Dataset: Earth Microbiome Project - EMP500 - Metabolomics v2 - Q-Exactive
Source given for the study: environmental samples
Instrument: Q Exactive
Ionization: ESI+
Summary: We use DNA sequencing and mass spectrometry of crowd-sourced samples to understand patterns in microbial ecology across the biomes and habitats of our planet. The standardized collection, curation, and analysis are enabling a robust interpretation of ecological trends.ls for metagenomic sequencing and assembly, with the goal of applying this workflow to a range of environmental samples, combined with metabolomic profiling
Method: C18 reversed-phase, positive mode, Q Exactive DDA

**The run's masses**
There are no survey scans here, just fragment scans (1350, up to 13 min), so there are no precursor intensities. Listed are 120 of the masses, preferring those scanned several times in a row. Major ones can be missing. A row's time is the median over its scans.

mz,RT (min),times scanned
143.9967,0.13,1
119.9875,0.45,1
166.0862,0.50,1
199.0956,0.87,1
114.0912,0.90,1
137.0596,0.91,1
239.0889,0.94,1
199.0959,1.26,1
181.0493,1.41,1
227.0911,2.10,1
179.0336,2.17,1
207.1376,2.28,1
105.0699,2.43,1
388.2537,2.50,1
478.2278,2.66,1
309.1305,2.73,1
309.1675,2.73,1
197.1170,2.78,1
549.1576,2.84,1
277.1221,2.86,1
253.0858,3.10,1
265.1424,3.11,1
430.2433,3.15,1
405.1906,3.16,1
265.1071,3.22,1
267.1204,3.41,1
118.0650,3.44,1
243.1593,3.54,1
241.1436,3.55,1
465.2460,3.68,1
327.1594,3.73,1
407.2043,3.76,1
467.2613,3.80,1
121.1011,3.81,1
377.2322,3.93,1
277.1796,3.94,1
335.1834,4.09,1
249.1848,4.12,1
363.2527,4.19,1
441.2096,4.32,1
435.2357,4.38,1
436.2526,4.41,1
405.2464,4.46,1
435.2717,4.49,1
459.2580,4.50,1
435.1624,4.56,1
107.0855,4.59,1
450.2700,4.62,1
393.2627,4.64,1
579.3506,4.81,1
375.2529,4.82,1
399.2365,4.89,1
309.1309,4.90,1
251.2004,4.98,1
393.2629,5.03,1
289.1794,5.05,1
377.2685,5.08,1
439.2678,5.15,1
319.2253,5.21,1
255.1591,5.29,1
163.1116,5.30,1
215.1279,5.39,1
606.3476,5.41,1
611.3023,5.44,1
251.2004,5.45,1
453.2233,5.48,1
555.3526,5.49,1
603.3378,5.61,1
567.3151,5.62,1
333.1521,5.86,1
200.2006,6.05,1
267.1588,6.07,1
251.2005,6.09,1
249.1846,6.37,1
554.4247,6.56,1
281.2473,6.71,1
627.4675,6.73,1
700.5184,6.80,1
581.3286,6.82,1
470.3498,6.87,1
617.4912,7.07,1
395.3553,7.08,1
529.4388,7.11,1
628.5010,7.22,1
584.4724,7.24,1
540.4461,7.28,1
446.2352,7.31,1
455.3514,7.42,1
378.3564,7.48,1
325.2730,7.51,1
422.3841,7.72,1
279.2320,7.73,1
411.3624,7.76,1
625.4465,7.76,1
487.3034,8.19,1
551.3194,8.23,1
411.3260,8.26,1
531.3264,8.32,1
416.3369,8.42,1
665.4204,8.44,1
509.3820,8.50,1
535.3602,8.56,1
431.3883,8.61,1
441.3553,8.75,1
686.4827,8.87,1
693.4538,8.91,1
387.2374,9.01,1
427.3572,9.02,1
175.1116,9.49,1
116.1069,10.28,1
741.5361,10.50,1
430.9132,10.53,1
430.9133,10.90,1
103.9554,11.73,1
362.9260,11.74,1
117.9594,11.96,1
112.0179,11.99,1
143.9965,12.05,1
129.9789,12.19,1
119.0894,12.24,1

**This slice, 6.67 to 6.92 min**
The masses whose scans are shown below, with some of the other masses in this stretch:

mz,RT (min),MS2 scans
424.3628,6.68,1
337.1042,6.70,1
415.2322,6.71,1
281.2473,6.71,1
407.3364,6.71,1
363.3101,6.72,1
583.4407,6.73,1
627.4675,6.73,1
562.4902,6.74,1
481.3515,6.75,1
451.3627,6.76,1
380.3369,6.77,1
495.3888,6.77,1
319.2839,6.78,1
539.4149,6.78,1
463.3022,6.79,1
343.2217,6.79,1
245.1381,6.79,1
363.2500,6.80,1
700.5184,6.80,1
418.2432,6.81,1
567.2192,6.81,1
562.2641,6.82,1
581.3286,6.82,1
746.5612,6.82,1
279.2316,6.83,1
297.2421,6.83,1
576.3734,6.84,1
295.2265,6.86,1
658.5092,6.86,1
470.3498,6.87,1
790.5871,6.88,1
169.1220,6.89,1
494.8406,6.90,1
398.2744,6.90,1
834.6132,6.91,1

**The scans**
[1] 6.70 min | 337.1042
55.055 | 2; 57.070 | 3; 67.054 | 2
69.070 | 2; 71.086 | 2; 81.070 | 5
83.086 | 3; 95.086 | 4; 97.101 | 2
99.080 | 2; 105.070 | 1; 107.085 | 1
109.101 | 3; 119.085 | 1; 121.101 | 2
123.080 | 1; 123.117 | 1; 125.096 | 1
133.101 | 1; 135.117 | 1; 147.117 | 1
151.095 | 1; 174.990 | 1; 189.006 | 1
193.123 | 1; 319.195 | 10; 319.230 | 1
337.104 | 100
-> Best ion formula, uncertain: C18H18NaO5+.
Fragment ions: m/z 337.104 C18H18NaO5+ (precursor) | m/z 147.117 C11H15+ (loss of C7H3NaO5) | m/z 135.117 C10H15+ | m/z 133.101 C10H13+ | m/z 125.096 C8H13O+ | m/z 123.080 C8H11O+ | m/z 119.085 C9H11+ | m/z 109.101 C8H13+ | m/z 107.085 C8H11+ | m/z 105.070 C8H9+ | m/z 99.080 C6H11O+ | m/z 97.101 C7H13+ | m/z 95.086 C7H11+ | m/z 83.086 C6H11+ | m/z 81.070 C6H9+ | m/z 71.086 C5H11+ | m/z 69.070 C5H9+ | m/z 67.054 C5H7+ | m/z 57.070 C4H9+ | m/z 55.055 C4H7+

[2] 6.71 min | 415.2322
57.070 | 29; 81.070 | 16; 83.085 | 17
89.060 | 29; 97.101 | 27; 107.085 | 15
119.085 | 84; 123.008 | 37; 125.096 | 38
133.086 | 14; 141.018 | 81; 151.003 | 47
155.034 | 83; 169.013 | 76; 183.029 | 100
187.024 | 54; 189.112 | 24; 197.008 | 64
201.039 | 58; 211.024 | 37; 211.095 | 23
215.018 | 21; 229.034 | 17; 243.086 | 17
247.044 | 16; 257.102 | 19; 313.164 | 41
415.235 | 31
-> Ion C21H35O8+, likely [M+H]+ of C21H34O8; structure open.
Fragment ions: m/z 415.235 C21H35O8+ (precursor) | m/z 313.164 C16H25O6+ (loss of C5H10O2) | m/z 257.102 C12H17O6+ (loss of C9H18O2) | m/z 247.044 C9H11O8+ (loss of C12H24) | m/z 243.086 C11H15O6+ (loss of C10H20O2) | m/z 229.034 C9H9O7+ (loss of C12H26O) | m/z 215.018 C8H7O7+ | m/z 211.024 C9H7O6+ | m/z 201.039 C8H9O6+ | m/z 197.008 C8H5O6+ | m/z 189.112 C9H17O4+ | m/z 187.024 C7H7O6+ | m/z 183.029 C8H7O5+ | m/z 169.013 C7H5O5+ | m/z 155.034 C7H7O4+ | m/z 141.018 C6H5O4+ | m/z 133.086 C6H13O3+ | m/z 125.096 C8H13O+ | m/z 119.085 C9H11+ | m/z 107.085 C8H11+ | m/z 97.101 C7H13+ | m/z 89.060 C4H9O2+ | m/z 83.085 C6H11+ | m/z 81.070 C6H9+ | m/z 57.070 C4H9+

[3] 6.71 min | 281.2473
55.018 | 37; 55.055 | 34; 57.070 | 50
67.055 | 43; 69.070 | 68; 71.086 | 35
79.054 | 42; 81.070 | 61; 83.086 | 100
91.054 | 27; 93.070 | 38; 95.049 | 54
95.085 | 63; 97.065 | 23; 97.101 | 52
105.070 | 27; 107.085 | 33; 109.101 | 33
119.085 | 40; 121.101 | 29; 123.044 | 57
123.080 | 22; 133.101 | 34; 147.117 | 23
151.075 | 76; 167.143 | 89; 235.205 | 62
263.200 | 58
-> The ion is C18H33O2+. This scan alone may not settle the call.
Fragment ions: m/z 235.205 C16H27O+ (loss of C2H6O) | m/z 167.143 C11H19O+ (loss of C7H14O) | m/z 147.117 C11H15+ | m/z 133.101 C10H13+ | m/z 123.080 C8H11O+ (loss of C10H22O) | m/z 119.085 C9H11+ | m/z 109.101 C8H13+ (loss of C10H20O2) | m/z 107.085 C8H11+ (loss of C10H22O2) | m/z 105.070 C8H9+ | m/z 97.101 C7H13+ (loss of C11H20O2) | m/z 97.065 C6H9O+ (loss of C12H24O) | m/z 95.085 C7H11+ (loss of C11H22O2) | m/z 95.049 C6H7O+ (loss of C12H26O) | m/z 93.070 C7H9+ (loss of C11H24O2) | m/z 91.054 C7H7+ | m/z 83.086 C6H11+ (loss of C12H22O2) | m/z 81.070 C6H9+ | m/z 79.054 C6H7+ | m/z 71.086 C5H11+ | m/z 69.070 C5H9+ | m/z 67.055 C5H7+ | m/z 57.070 C4H9+ | m/z 55.055 C4H7+ | m/z 55.018 C3H3O+

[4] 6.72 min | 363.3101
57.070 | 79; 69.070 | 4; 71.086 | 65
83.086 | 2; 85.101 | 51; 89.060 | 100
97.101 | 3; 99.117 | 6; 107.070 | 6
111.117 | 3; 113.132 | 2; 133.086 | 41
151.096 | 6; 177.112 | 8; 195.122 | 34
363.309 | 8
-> [M+H]+ of 3,6,9,12-Tetraoxatetracosan-1-ol (C20H42O5); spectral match. CCCCCCCCCCCCOCCOCCOCCOCCO Chain, branch and double-bond positions are not determined.
Fragment ions: m/z 363.309 C20H43O5+ (precursor) | m/z 195.122 C8H19O5+ (loss of C12H24) | m/z 151.096 C6H15O4+ | m/z 113.132 C8H17+ | m/z 111.117 C8H15+ | m/z 107.070 C4H11O3+ | m/z 99.117 C7H15+ | m/z 97.101 C7H13+ | m/z 85.101 C6H13+ | m/z 83.086 C6H11+ | m/z 71.086 C5H11+ | m/z 69.070 C5H9+ | m/z 57.070 C4H9+

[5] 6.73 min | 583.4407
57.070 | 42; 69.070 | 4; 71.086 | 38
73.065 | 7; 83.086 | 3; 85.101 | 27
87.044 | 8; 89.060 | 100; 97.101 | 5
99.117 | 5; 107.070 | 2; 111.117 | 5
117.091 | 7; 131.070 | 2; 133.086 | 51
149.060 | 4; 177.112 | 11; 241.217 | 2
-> [M+H]+ of C30H62O10; probably Polidocanol, CCCCCCCCCCCCOCCOCCOCCOCCOCCOCCOCCOCCOCCO or a near isomer. Class: Organooxygen compounds.
Fragment ions: m/z 177.112 C8H17O4+ | m/z 133.086 C6H13O3+ | m/z 117.091 C6H13O2+ | m/z 111.117 C8H15+ | m/z 99.117 C7H15+ | m/z 97.101 C7H13+ | m/z 89.060 C4H9O2+ | m/z 87.044 C4H7O2+ | m/z 85.101 C6H13+ | m/z 73.065 C4H9O+ | m/z 71.086 C5H11+ | m/z 57.070 C4H9+

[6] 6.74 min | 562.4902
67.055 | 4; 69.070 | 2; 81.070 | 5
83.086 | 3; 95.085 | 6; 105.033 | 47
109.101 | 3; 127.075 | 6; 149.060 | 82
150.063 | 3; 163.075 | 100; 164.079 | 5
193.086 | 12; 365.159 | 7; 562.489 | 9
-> Best ion formula, uncertain: C36H65O4+. What was isolated is the M+1 isotope of that ion.

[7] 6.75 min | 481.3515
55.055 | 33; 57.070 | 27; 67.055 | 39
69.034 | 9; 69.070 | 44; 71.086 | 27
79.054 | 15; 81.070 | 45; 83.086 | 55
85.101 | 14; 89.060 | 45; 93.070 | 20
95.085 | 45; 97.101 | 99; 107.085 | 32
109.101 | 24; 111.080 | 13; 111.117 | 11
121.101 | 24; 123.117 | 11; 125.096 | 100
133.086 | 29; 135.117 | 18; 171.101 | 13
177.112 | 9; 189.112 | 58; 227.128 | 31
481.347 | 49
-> Best ion formula, uncertain: C28H49O6+.
Fragment ions: m/z 481.347 C28H49O6+ (precursor) | m/z 227.128 C12H19O4+ | m/z 189.112 C9H17O4+ | m/z 171.101 C9H15O3+ | m/z 135.117 C10H15+ | m/z 125.096 C8H13O+ | m/z 123.117 C9H15+ | m/z 111.117 C8H15+ | m/z 111.080 C7H11O+ | m/z 109.101 C8H13+ | m/z 107.085 C8H11+ | m/z 97.101 C7H13+ | m/z 95.085 C7H11+ | m/z 93.070 C7H9+ | m/z 85.101 C6H13+ | m/z 83.086 C6H11+ | m/z 81.070 C6H9+ | m/z 79.054 C6H7+ | m/z 71.086 C5H11+ | m/z 69.070 C5H9+ | m/z 69.034 C4H5O+ | m/z 67.055 C5H7+ | m/z 57.070 C4H9+ | m/z 55.055 C4H7+

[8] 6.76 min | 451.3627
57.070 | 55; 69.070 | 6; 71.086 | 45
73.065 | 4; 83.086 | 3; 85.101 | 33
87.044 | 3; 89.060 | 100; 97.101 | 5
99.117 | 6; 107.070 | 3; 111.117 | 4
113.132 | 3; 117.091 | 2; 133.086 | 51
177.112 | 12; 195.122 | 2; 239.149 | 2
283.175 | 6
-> [M+H]+ of C24H50O7; a weak lead is Hexaethylene glycol monododecyl ether, CCCCCCCCCCCCOCCOCCOCCOCCOCCOCCO or something close to it. Class: Organooxygen compounds.
Fragment ions: m/z 283.175 C12H27O7+ (loss of C12H24) | m/z 111.117 C8H15+ | m/z 99.117 C7H15+ | m/z 97.101 C7H13+ | m/z 85.101 C6H13+ | m/z 71.086 C5H11+ | m/z 69.070 C5H9+ | m/z 57.070 C4H9+

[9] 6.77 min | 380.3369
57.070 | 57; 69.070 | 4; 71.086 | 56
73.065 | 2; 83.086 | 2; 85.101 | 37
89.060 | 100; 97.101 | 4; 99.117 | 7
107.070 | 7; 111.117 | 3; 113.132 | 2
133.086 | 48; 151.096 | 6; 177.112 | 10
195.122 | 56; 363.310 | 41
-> Elutes with scan 4, and together they fit one molecule, C20H42O5, as [M+H]+ there and [M+NH4]+ here. [M+NH4]+ of C20H42O5; probably 3,6,9,12-Tetraoxatetracosan-1-ol, CCCCCCCCCCCCOCCOCCOCCOCCO or a near isomer. Class: Organooxygen compounds.
Fragment ions: m/z 363.310 C20H43O5+ (loss of NH3) | m/z 195.122 C8H19O5+ (loss of C12H27N) | m/z 151.096 C6H15O4+ | m/z 107.070 C4H11O3+ | m/z 99.117 C7H15+ | m/z 97.101 C7H13+ | m/z 85.101 C6H13+ | m/z 71.086 C5H11+ | m/z 69.070 C5H9+ | m/z 57.070 C4H9+

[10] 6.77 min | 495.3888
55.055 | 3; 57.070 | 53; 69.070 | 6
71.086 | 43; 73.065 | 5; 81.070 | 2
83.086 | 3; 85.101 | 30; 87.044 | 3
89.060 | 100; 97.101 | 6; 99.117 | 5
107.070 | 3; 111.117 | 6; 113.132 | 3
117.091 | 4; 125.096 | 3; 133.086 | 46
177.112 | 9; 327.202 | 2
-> [M+H]+ of C26H54O8; a weak lead is Dodecylheptaglycol, CCCCCCCCCCCCOCCOCCOCCOCCOCCOCCOCCO or something close to it. Class: Organooxygen compounds.
Fragment ions: m/z 177.112 C8H17O4+ | m/z 133.086 C6H13O3+ | m/z 111.117 C8H15+ | m/z 99.117 C7H15+ | m/z 97.101 C7H13+ | m/z 89.060 C4H9O2+ | m/z 85.101 C6H13+ | m/z 73.065 C4H9O+ | m/z 71.086 C5H11+ | m/z 69.070 C5H9+ | m/z 57.070 C4H9+

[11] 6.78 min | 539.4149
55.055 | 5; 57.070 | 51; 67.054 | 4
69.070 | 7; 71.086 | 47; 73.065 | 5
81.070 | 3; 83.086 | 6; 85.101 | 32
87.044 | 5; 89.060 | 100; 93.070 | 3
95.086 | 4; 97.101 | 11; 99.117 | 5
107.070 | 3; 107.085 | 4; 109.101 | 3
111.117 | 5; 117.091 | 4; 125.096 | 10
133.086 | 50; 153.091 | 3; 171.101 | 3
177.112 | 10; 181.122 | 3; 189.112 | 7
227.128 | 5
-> [M+H]+ of C28H58O9; a weak lead is Octaethylene glycol monododecyl ether, CCCCCCCCCCCCOCCOCCOCCOCCOCCOCCOCCOCCO or something close to it. Class: Organooxygen compounds.
Fragment ions: m/z 227.128 C12H19O4+ | m/z 189.112 C9H17O4+ | m/z 177.112 C8H17O4+ | m/z 133.086 C6H13O3+ | m/z 125.096 C8H13O+ | m/z 117.091 C6H13O2+ | m/z 111.117 C8H15+ | m/z 99.117 C7H15+ | m/z 97.101 C7H13+ | m/z 89.060 C4H9O2+ | m/z 87.044 C4H7O2+ | m/z 85.101 C6H13+ | m/z 83.086 C6H11+ | m/z 73.065 C4H9O+ | m/z 71.086 C5H11+ | m/z 69.070 C5H9+ | m/z 67.054 C5H7+ | m/z 57.070 C4H9+ | m/z 55.055 C4H7+

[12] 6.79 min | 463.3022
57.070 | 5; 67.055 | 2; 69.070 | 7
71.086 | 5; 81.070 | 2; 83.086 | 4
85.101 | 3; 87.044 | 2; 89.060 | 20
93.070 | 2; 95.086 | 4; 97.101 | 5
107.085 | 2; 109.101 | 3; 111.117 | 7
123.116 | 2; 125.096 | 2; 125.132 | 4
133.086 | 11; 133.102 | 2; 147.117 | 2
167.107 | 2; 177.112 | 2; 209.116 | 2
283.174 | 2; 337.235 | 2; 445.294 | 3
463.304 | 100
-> Candidate ion formulas, none certain: C25H44NaO6+ 0.40; C22H43N2O8+ 0.13. Fragments with one fitting formula: 147.117 C11H15+, 133.086 C6H13O3+, 125.132 C9H17+, 125.096 C8H13O+, 111.117 C8H15+, 109.101 C8H13+, 107.085 C8H11+, 97.101 C7H13+, 95.086 C7H11+, 93.070 C7H9+, 89.060 C4H9O2+, 87.044 C4H7O2+, 85.101 C6H13+, 83.086 C6H11+, 81.070 C6H9+, 71.086 C5H11+, 69.070 C5H9+, 67.055 C5H7+, 57.070 C4H9+. Often a marker: 133.086 (polyethylene glycol unit), 89.060 (polyethylene glycol unit); isomers are possible.

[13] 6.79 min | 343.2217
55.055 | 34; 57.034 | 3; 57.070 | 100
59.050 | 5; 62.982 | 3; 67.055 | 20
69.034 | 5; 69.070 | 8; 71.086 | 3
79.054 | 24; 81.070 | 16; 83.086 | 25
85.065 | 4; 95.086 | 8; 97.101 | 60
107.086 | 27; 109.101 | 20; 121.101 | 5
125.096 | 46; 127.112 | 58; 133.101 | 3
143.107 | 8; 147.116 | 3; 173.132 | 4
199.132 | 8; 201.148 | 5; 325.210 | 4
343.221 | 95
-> Fragments with one fitting formula: 143.107 C8H15O2+, 127.112 C8H15O+, 125.096 C8H13O+, 109.101 C8H13+, 107.086 C8H11+, 97.101 C7H13+, 95.086 C7H11+, 83.086 C6H11+, 81.070 C6H9+, 79.054 C6H7+, 69.070 C5H9+, 67.055 C5H7+, 57.070 C4H9+.

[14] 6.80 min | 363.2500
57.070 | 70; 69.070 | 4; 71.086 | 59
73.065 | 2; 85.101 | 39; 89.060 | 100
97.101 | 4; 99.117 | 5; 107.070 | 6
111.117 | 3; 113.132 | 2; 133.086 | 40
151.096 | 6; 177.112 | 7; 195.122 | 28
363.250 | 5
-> Ion C20H36NaO4+, likely [M+Na]+ of C20H36O4; structure open. This ion alone may not settle the call.
Fragment ions: m/z 363.250 C20H36NaO4+ (precursor) | m/z 151.096 C6H15O4+ | m/z 107.070 C4H11O3+ | m/z 99.117 C7H15+ | m/z 85.101 C6H13+ | m/z 71.086 C5H11+ | m/z 69.070 C5H9+ | m/z 57.070 C4H9+

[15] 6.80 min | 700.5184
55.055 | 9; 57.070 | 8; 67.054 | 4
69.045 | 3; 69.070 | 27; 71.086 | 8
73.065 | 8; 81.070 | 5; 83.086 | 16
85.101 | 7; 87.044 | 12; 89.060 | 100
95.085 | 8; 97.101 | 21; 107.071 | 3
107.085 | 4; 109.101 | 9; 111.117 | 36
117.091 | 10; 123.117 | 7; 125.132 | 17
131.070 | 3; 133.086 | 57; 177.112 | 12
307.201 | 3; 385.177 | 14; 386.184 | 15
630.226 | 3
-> Fragments with one fitting formula: 133.086 C6H13O3+, 125.132 C9H17+, 123.117 C9H15+, 117.091 C6H13O2+, 111.117 C8H15+, 109.101 C8H13+, 97.101 C7H13+, 95.085 C7H11+, 89.060 C4H9O2+, 87.044 C4H7O2+, 85.101 C6H13+, 83.086 C6H11+, 81.070 C6H9+, 73.065 C4H9O+, 71.086 C5H11+, 69.070 C5H9+, 57.070 C4H9+, 55.055 C4H7+. Often a marker: 133.086 (polyethylene glycol unit), 89.060 (polyethylene glycol unit); isomers are possible.

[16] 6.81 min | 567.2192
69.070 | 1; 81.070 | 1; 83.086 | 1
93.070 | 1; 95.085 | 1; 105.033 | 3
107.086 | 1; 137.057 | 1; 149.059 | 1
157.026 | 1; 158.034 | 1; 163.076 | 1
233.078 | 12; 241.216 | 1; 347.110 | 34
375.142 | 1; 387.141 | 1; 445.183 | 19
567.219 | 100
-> Ion C29H36NaO10+, likely [M+Na]+ of C29H36O10; structure open.
Fragment ions: m/z 567.219 C29H36NaO10+ (precursor) | m/z 445.183 C22H30NaO8+ (loss of C7H6O2) | m/z 387.141 C19H24NaO7+ (loss of C10H12O3) | m/z 347.110 C16H20NaO7+ | m/z 233.078 C11H14NaO4+ | m/z 105.033 C7H5O+ | m/z 95.085 C7H11+ | m/z 83.086 C6H11+

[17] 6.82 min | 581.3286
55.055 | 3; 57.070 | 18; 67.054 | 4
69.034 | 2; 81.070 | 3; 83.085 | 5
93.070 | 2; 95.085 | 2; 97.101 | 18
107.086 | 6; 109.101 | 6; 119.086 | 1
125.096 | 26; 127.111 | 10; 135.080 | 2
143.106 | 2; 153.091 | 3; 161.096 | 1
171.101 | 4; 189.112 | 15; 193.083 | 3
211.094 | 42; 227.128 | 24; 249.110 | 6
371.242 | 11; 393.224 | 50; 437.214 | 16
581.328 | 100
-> Best ion formula, uncertain: C29H50NaO10+.
Fragment ions: m/z 581.328 C29H50NaO10+ (precursor) | m/z 437.214 C21H34NaO8+ (loss of C8H16O2) | m/z 393.224 C20H34NaO6+ (loss of C9H16O4) | m/z 371.242 C20H35O6+ | m/z 249.110 C12H18NaO4+ | m/z 227.128 C12H19O4+ | m/z 211.094 C9H16NaO4+ | m/z 193.083 C9H14NaO3+ | m/z 189.112 C9H17O4+ | m/z 171.101 C9H15O3+ | m/z 153.091 C9H13O2+ | m/z 135.080 C9H11O+ | m/z 127.111 C8H15O+ | m/z 125.096 C8H13O+ | m/z 109.101 C8H13+ | m/z 107.086 C8H11+ | m/z 97.101 C7H13+ | m/z 95.085 C7H11+ | m/z 83.085 C6H11+ | m/z 81.070 C6H9+ | m/z 67.054 C5H7+ | m/z 57.070 C4H9+ | m/z 55.055 C4H7+

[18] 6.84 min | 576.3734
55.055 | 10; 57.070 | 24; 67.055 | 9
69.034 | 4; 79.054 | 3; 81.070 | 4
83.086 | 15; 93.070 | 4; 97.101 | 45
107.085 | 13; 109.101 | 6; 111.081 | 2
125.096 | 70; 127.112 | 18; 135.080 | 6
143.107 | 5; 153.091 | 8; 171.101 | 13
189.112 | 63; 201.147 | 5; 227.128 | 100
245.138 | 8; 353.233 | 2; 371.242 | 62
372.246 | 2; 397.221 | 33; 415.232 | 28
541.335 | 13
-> Best ion formula, uncertain: C29H54NO10+.
Fragment ions: m/z 541.335 C29H49O9+ (loss of H2O + NH3) | m/z 415.232 C21H35O8+ (loss of C8H19NO2) | m/z 371.242 C20H35O6+ | m/z 245.138 C12H21O5+ | m/z 227.128 C12H19O4+ | m/z 189.112 C9H17O4+ | m/z 171.101 C9H15O3+ | m/z 153.091 C9H13O2+ | m/z 143.107 C8H15O2+ | m/z 135.080 C9H11O+ | m/z 127.112 C8H15O+ | m/z 125.096 C8H13O+ | m/z 109.101 C8H13+ | m/z 107.085 C8H11+ | m/z 97.101 C7H13+ | m/z 93.070 C7H9+ | m/z 83.086 C6H11+ | m/z 81.070 C6H9+ | m/z 69.034 C4H5O+ | m/z 67.055 C5H7+ | m/z 57.070 C4H9+ | m/z 55.055 C4H7+

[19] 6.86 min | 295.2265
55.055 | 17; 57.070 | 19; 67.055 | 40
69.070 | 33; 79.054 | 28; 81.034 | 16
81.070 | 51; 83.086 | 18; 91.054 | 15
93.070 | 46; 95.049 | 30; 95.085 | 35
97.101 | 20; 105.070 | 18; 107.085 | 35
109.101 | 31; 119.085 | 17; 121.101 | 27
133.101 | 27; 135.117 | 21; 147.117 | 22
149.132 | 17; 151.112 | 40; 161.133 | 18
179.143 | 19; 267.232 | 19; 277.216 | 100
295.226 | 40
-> A weak lead: FA 18:3;O, C18H30O3, [M+H]+.
Fragment ions: m/z 295.226 C18H31O3+ (precursor) | m/z 277.216 C18H29O2+ (loss of H2O) | m/z 267.232 C17H31O2+ (loss of CO) | m/z 179.143 C12H19O+ (loss of C6H12O2) | m/z 161.133 C12H17+ (loss of C6H14O3) | m/z 151.112 C10H15O+ (loss of C8H16O2) | m/z 149.132 C11H17+ (loss of C7H14O3) | m/z 147.117 C11H15+ (loss of C7H16O3) | m/z 135.117 C10H15+ (loss of C8H16O3) | m/z 133.101 C10H13+ (loss of C8H18O3) | m/z 119.085 C9H11+ (loss of C9H20O3) | m/z 109.101 C8H13+ (loss of C10H18O3) | m/z 107.085 C8H11+ (loss of C10H20O3) | m/z 105.070 C8H9+ (loss of C10H22O3) | m/z 97.101 C7H13+ (loss of C11H18O3) | m/z 95.085 C7H11+ | m/z 95.049 C6H7O+ | m/z 93.070 C7H9+ | m/z 91.054 C7H7+ | m/z 83.086 C6H11+ | m/z 81.070 C6H9+ | m/z 81.034 C5H5O+ | m/z 79.054 C6H7+ | m/z 69.070 C5H9+ | m/z 67.055 C5H7+ | m/z 57.070 C4H9+ | m/z 55.055 C4H7+

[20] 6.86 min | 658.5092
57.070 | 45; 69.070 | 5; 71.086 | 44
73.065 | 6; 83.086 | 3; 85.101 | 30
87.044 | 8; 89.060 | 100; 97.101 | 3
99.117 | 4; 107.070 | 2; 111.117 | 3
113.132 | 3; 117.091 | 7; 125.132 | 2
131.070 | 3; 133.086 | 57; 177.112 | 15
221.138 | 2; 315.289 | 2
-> [M+NH4]+ of C33H68O11; a weak lead is C13-Alcohol-10-ethoxylate, CCCCCCCCCCCCCOCCOCCOCCOCCOCCOCCOCCOCCOCCOCCO or something close to it. Class: Organooxygen compounds.
Chance of each structure for C33H68O11 [M+NH4]+: C13-Alcohol-10-ethoxylate, CCCCCCCCCCCCCOCCOCCOCCOCCOCCOCCOCCOCCOCCOCCO 0.38 | CC(C)CCCCCCCCCCOCCOCCOCCOCCOCCOCCOCCOCCOCCOCCO 0.04 | not listed 0.58
Fragment ions: m/z 177.112 C8H17O4+ | m/z 133.086 C6H13O3+ | m/z 117.091 C6H13O2+ | m/z 89.060 C4H9O2+ | m/z 87.044 C4H7O2+ | m/z 85.101 C6H13+ | m/z 73.065 C4H9O+ | m/z 71.086 C5H11+ | m/z 69.070 C5H9+ | m/z 57.070 C4H9+

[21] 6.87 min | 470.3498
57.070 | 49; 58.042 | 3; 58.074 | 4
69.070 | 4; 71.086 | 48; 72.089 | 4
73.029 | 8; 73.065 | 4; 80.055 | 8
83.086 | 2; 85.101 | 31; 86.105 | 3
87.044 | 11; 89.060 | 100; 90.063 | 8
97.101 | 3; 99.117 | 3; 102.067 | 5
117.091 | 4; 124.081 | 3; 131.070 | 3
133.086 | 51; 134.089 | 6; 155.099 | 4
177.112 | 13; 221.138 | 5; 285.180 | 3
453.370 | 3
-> Fragments with one fitting formula: 133.086 C6H13O3+, 89.060 C4H9O2+, 87.044 C4H7O2+, 85.101 C6H13+, 73.029 C3H5O2+, 71.086 C5H11+, 57.070 C4H9+. Often a marker: 133.086 (polyethylene glycol unit), 89.060 (polyethylene glycol unit); isomers are possible.

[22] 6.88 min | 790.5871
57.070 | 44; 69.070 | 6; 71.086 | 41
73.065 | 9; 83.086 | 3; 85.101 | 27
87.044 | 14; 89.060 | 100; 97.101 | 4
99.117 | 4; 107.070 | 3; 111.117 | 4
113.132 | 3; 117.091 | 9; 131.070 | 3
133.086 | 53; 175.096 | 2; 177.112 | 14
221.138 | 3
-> Ion C39H84NO14+, likely [M+NH4]+ of C39H80O14; structure open. Class: Organooxygen compounds.
Chance of each structure for C39H80O14 [M+NH4]+: CCCCCCCCCCCCCOCCOCCOCCOCCOCCOCCOCCOCCOCCOCCOCCOCCOCCO 0.26 | CC(C)CCCCCCCCCCOCCOCCOCCOCCOCCOCCOCCOCCOCCOCCOCCOCCOCCO 0.05 | not listed 0.69
Fragment ions: m/z 177.112 C8H17O4+ | m/z 133.086 C6H13O3+ | m/z 117.091 C6H13O2+ | m/z 99.117 C7H15+ | m/z 89.060 C4H9O2+ | m/z 87.044 C4H7O2+ | m/z 85.101 C6H13+ | m/z 73.065 C4H9O+ | m/z 71.086 C5H11+ | m/z 69.070 C5H9+ | m/z 57.070 C4H9+

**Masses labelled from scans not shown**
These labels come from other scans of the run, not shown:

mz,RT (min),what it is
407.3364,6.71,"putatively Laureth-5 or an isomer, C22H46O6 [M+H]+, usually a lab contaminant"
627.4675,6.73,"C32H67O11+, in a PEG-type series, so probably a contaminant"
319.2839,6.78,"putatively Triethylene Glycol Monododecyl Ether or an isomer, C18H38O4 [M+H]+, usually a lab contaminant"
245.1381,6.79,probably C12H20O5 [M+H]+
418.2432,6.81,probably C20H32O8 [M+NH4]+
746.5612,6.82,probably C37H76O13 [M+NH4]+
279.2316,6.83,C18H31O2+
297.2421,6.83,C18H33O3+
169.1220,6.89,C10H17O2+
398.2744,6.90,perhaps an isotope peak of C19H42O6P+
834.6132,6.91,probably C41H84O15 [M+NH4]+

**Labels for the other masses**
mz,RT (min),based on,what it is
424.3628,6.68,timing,"probably [M+NH4]+ of the molecule that gives 407.3364 (putatively Laureth-5 or an isomer), usually a lab contaminant"
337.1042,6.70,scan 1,tentatively C18H18NaO5+
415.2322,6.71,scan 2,probably C21H34O8 [M+H]+
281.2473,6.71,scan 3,probably C18H33O2+
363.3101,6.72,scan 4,"putatively 3,6,9,12-Tetraoxatetracosan-1-ol or an isomer, C20H42O5 [M+H]+, usually a lab contaminant"
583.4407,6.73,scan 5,"likely Polidocanol or an isomer, C30H62O10 [M+H]+, usually a lab contaminant"
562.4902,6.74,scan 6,perhaps an isotope peak of C36H65O4+
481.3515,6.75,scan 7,tentatively C28H49O6+
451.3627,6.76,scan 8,"tentatively Hexaethylene glycol monododecyl ether or an isomer, C24H50O7 [M+H]+, usually a lab contaminant"
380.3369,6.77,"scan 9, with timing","probably [M+NH4]+ of the molecule that gives 363.3101 (putatively 3,6,9,12-Tetraoxatetracosan-1-ol or an isomer), usually a lab contaminant"
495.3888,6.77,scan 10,"tentatively Dodecylheptaglycol or an isomer, C26H54O8 [M+H]+, usually a lab contaminant"
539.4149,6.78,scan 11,"tentatively Octaethylene glycol monododecyl ether or an isomer, C28H58O9 [M+H]+, usually a lab contaminant"
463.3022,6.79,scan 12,unknown
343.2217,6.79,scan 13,unknown
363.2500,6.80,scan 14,probably C20H36O4 [M+Na]+
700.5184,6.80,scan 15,unknown
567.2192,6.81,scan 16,probably C29H36O10 [M+Na]+
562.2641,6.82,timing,probably [M+NH4]+ of the molecule that gives 567.2192 (C29H36O10)
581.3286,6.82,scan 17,tentatively C29H50NaO10+
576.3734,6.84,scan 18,tentatively C29H54NO10+
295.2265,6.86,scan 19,"tentatively FA 18:3;O, C18H30O3 [M+H]+"
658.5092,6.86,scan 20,"tentatively C13-Alcohol-10-ethoxylate or an isomer, C33H68O11 [M+NH4]+, usually a lab contaminant"
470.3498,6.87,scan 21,unknown
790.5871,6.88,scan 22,probably C39H80O14 [M+NH4]+
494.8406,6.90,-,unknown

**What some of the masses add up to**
- At 6.71 min, 2 masses probably come from one molecule, putatively Laureth-5 or an isomer (C22H46O6), usually a lab contaminant: 407.3364 [M+H]+ and 424.3628 [M+NH4]+.
- At 6.72 min, 2 masses probably come from one molecule, putatively 3,6,9,12-Tetraoxatetracosan-1-ol or an isomer (C20H42O5), usually a lab contaminant: 363.3101 [M+H]+ and 380.3369 [M+NH4]+.
- At 6.81 min, 2 masses probably come from one molecule, C29H36O10: 567.2192 [M+Na]+ and 562.2641 [M+NH4]+.